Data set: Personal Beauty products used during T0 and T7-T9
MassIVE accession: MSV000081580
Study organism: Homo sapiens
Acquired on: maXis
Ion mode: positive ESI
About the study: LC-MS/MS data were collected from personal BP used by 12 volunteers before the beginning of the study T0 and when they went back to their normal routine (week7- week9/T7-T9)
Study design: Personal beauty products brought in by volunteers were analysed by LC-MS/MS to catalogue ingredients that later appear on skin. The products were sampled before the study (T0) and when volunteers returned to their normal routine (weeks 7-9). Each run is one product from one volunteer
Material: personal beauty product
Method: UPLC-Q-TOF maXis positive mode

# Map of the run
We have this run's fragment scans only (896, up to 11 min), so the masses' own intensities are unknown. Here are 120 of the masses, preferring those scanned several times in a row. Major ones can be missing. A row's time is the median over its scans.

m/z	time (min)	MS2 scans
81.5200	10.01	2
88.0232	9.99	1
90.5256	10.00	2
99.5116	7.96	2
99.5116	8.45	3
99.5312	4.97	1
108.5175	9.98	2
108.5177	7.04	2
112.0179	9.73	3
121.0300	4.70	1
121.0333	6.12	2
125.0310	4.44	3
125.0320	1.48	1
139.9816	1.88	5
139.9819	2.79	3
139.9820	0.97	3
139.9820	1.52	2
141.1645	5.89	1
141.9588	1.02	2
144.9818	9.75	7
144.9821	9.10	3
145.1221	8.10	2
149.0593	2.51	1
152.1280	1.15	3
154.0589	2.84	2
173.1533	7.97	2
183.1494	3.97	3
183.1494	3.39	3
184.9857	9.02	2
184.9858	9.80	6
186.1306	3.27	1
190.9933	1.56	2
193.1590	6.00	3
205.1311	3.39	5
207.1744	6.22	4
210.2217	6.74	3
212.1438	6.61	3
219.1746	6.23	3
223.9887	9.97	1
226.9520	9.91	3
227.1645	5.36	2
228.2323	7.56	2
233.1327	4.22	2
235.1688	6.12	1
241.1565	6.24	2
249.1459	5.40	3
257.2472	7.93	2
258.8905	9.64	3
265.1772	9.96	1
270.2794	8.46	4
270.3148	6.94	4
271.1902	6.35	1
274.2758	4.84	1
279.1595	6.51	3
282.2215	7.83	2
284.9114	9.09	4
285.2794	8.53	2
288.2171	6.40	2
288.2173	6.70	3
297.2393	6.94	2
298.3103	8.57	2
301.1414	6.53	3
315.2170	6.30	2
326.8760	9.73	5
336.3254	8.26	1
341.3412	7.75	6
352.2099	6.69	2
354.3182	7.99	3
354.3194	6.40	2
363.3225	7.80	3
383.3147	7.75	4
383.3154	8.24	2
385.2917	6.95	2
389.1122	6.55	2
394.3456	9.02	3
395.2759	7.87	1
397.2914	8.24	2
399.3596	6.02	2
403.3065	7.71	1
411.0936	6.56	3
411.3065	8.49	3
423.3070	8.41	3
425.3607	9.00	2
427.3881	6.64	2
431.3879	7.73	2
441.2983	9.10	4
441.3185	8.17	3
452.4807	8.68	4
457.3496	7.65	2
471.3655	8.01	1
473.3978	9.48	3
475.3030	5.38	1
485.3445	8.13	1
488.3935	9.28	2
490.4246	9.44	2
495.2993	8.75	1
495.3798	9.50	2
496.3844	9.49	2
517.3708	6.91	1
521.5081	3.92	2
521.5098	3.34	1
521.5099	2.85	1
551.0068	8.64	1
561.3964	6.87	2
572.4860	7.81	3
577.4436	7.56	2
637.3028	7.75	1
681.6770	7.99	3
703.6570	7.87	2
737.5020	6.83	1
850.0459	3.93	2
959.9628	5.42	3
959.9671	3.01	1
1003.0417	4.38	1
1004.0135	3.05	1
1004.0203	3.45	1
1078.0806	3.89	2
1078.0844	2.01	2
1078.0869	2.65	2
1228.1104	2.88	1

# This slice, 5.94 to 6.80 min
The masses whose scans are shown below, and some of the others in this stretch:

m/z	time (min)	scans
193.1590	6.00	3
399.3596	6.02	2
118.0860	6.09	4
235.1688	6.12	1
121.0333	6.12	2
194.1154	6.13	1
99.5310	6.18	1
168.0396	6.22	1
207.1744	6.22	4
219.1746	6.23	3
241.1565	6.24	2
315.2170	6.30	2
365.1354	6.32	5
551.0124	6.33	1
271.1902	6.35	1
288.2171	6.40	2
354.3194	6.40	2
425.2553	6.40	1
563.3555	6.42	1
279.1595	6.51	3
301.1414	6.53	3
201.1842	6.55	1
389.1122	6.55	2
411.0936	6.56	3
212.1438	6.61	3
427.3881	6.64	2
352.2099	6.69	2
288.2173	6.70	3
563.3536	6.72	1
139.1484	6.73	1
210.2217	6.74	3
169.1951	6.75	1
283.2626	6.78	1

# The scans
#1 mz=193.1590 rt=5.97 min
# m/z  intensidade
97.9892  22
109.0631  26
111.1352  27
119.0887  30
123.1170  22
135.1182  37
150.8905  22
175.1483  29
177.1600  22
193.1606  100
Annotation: Mass differences fit H2O to 175.1483.

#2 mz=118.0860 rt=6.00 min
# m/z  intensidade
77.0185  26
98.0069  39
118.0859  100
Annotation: Ion formula probably C5H12NO2+. This scan alone may not settle the call.

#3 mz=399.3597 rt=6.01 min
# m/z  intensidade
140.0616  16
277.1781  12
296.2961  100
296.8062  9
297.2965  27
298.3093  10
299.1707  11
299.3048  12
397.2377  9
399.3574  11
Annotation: Likely pendecamaine, CCCCCCCCCCCCCCCC(=O)NCCC[N+](C)(C)CC(=O)[O-] or a close isomer (C23H46N2O3, [M+H]+). (p = 0.74)

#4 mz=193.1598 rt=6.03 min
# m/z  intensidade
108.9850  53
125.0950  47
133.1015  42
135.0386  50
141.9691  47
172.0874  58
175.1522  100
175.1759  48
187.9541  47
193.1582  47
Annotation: The ion is C13H21O+. This scan alone may not settle the call. Some main peaks are unassigned, so the spectrum may be mixed.

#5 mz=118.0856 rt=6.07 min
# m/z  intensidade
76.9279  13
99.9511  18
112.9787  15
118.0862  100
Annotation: Ion formula probably C5H12NO2+. This scan alone may not settle the call.

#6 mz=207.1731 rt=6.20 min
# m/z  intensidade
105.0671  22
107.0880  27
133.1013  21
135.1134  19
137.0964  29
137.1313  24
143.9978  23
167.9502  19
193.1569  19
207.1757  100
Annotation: The ion is C14H23O+. This scan alone may not settle the call.

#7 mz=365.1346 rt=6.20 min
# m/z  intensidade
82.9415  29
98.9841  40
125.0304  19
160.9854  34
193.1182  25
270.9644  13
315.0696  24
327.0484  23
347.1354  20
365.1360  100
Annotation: Ion formula probably C20H22NaO5+. This ion alone may not settle the call.

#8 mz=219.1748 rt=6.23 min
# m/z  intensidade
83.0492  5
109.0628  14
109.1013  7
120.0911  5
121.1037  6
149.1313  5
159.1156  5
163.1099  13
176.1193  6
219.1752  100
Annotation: The ion is C15H23O+.

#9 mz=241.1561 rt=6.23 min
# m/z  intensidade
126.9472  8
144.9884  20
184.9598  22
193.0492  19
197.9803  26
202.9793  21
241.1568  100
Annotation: The ion is C15H22NaO+. This ion alone may not settle the call. Some main peaks are unassigned, so the spectrum may be mixed.

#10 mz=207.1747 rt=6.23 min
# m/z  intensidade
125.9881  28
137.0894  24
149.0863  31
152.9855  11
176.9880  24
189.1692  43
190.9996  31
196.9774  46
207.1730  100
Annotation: The ion is C14H23O+. This scan alone may not settle the call. Some main peaks are unassigned, so the spectrum may be mixed.

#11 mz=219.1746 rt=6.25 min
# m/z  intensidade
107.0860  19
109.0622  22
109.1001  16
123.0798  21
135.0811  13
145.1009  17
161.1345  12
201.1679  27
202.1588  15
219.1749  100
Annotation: The ion is C15H23O+.

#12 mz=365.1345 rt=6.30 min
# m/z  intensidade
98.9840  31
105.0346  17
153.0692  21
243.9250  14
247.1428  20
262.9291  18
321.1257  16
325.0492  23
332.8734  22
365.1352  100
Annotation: Ion formula probably C20H22NaO5+. This ion alone may not settle the call.

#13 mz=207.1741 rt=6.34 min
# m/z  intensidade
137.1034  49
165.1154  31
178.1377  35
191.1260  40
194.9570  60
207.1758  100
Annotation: The ion is C14H23O+. This scan alone may not settle the call. Some main peaks are unassigned, so the spectrum may be mixed.

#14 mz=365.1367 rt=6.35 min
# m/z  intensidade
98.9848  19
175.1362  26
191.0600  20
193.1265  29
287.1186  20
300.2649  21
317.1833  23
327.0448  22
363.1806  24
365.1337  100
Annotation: Ion formula probably C20H22NaO5+. This ion alone may not settle the call. Some main peaks are unassigned, so the spectrum may be mixed.

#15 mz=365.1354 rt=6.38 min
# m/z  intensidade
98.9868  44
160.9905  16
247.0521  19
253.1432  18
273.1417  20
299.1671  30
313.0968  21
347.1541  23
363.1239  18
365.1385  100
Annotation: Ion formula probably C20H22NaO5+. This ion alone may not settle the call.

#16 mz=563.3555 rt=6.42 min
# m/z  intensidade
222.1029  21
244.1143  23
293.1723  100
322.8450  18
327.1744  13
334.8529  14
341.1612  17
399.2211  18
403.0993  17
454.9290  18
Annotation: Ion formula probably C30H52NaO8+. Some main peaks are unassigned, so the spectrum may be mixed.

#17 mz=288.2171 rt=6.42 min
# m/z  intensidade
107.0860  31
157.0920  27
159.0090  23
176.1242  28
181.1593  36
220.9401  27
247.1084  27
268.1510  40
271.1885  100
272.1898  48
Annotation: Mass differences fit NH3 to 271.1885. The ion is C15H30NO4+. Some main peaks are unassigned, so the spectrum may be mixed.

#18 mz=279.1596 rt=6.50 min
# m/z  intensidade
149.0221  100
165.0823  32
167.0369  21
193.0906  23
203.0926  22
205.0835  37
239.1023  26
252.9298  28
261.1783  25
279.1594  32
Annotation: Tentatively Dibutyl phthalate, CCCCOC(=O)c1ccccc1C(=O)OCCCC or a related isomer (C16H22O4, [M+H]+). Some main peaks are unassigned, so the spectrum may be mixed.

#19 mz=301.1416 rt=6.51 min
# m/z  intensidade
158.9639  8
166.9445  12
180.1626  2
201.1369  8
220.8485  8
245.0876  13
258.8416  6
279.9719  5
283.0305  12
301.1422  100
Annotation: Appears at about the same time as scan 18, and together they fit one molecule, C16H22O4, as [M+H]+ there and [M+Na]+ here. So this ion is probably C16H22NaO4+.

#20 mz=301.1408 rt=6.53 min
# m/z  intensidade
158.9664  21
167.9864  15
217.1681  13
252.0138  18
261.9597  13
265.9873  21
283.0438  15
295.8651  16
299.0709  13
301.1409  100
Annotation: Elutes with scan 18, and the two masses fit one molecule, C16H22O4, as [M+H]+ there and [M+Na]+ here. That would make the ion C16H22NaO4+.

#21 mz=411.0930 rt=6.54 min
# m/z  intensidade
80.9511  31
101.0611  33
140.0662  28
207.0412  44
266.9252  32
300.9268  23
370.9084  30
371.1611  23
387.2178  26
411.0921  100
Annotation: Ion formula probably C20H15F3N2NaO3+. This ion alone may not settle the call. Some main peaks are unassigned, so the spectrum may be mixed.

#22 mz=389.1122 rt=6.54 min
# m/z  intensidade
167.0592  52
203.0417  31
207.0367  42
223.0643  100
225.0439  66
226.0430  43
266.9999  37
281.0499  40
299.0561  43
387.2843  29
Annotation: Likely siloxane background ion. (p = 0.52)

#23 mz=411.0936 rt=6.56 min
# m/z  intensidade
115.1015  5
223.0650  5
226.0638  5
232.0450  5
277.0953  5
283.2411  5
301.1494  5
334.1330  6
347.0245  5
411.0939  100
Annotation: Ion formula probably C20H15F3N2NaO3+. This ion alone may not settle the call.

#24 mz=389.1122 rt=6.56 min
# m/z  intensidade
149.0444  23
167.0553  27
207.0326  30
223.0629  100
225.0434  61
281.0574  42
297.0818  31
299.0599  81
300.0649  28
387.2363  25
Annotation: Likely siloxane background ion. (p = 0.56)

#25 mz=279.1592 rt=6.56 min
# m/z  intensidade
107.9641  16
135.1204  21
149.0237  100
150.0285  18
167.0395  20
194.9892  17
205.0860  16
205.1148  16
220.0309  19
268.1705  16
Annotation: Tentatively Dibutyl phthalate, CCCCOC(=O)c1ccccc1C(=O)OCCCC or a related isomer (C16H22O4, [M+H]+). Some main peaks are unassigned, so the spectrum may be mixed.

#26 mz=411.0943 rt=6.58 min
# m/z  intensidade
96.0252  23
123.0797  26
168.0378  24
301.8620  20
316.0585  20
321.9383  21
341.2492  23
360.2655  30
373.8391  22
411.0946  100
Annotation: Ion formula probably C20H15F3N2NaO3+. This ion alone may not settle the call. Some main peaks are unassigned, so the spectrum may be mixed.

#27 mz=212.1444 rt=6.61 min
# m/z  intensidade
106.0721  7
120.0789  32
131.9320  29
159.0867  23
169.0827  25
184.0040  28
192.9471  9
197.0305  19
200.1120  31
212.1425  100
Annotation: Ion formula probably C15H18N+. This scan alone may not settle the call. Some main peaks are unassigned, so the spectrum may be mixed.

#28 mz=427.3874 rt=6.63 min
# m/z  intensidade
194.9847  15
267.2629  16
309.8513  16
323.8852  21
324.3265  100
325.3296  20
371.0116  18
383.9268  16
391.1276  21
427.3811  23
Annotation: The ion is C25H51N2O3+. This scan alone may not settle the call. Some main peaks are unassigned, so the spectrum may be mixed.

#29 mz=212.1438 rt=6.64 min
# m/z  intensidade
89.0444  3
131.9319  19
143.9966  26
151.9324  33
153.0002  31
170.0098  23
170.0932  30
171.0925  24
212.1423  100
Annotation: Ion formula probably C15H18N+. This scan alone may not settle the call. Some main peaks are unassigned, so the spectrum may be mixed.

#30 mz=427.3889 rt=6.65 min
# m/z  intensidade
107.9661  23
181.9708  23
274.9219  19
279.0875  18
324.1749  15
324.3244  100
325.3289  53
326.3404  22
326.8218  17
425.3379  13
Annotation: The ion is C25H51N2O3+. This scan alone may not settle the call. Some main peaks are unassigned, so the spectrum may be mixed.

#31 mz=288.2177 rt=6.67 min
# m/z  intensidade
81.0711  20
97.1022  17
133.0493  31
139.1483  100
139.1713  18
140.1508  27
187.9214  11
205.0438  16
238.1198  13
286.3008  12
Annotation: Ion formula probably C15H30NO4+. (p = 0.68).
Ranked candidates for C15H26O4 [M+NH4]+: CC1CCC(C(C)C)C(OC(=O)CCCC(=O)O)C1, p=0.17; 1-O-ethyl 3-O-(2,6,6-trimethylcycloheptyl) propanedioate, CCOC(=O)CC(=O)OC1CC(C)(C)CCCC1C, p=0.04; not listed, p=0.79

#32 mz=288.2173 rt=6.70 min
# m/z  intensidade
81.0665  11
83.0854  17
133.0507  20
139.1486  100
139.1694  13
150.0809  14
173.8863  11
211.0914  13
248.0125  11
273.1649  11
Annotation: Ion formula probably C15H30NO4+. (p = 0.81)

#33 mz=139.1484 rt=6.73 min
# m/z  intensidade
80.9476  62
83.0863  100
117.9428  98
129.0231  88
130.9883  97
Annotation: Mass differences fit C4H8 to 83.0863. Ion formula probably C10H19+. Some main peaks are unassigned, so the spectrum may be mixed.

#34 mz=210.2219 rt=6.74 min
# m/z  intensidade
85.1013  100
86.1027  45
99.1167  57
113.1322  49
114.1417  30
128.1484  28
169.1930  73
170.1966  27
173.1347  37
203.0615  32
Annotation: Ion formula probably C14H28N+. Some main peaks are unassigned, so the spectrum may be mixed.

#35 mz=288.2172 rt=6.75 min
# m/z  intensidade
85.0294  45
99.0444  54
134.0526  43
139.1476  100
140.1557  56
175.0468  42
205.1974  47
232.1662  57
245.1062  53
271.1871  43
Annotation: Ion formula probably C15H30NO4+. Some main peaks are unassigned, so the spectrum may be mixed.

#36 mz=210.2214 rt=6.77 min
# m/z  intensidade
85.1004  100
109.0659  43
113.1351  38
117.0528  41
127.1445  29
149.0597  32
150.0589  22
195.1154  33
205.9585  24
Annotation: Ion formula probably C14H28N+. Some main peaks are unassigned, so the spectrum may be mixed.

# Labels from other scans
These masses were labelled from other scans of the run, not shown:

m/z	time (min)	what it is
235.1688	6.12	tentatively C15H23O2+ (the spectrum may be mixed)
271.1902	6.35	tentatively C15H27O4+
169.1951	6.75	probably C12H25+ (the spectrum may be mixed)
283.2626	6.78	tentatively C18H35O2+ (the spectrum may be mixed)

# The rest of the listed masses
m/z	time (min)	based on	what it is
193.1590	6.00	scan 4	probably C13H21O+ (the spectrum may be mixed)
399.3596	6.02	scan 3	likely pendecamaine or an isomer, C23H46N2O3 [M+H]+, usually a lab contaminant
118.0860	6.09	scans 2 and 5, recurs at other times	tentatively C5H12NO2+ (perhaps background, or a peak's tail)
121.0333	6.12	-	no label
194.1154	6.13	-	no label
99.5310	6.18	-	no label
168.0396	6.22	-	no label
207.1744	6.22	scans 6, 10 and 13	probably C14H23O+
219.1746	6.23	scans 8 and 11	probably C15H23O+
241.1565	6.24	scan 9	probably C15H22NaO+ (the spectrum may be mixed)
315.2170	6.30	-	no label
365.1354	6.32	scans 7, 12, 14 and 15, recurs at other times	tentatively C20H22NaO5+ (perhaps background, or a peak's tail)
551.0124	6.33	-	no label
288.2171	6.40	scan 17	probably C15H30NO4+ (the spectrum may be mixed)
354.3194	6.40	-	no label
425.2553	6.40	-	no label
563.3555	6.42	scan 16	tentatively C30H52NaO8+ (the spectrum may be mixed)
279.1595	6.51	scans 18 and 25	tentatively Dibutyl phthalate or an isomer, C16H22O4 [M+H]+ (the spectrum may be mixed), usually a lab contaminant
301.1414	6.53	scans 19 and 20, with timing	probably [M+Na]+ of the molecule that gives 279.1595 (tentatively Dibutyl phthalate or an isomer), usually a lab contaminant
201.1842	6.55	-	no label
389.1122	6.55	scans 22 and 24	probably a siloxane background ion
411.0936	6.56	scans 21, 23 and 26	tentatively C20H15F3N2NaO3+ (the spectrum may be mixed)
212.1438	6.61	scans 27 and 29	tentatively C15H18N+ (the spectrum may be mixed)
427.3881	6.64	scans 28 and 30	probably C25H51N2O3+ (the spectrum may be mixed)
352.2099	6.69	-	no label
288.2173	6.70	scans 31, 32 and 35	tentatively C15H30NO4+
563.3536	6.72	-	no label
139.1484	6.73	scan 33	tentatively C10H19+ (the spectrum may be mixed)
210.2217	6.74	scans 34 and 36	tentatively C14H28N+ (the spectrum may be mixed)

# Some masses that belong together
- At 6.51 min, 2 masses probably come from one molecule, tentatively Dibutyl phthalate or an isomer (C16H22O4), usually a lab contaminant: 279.1595 [M+H]+ and 301.1414 [M+Na]+.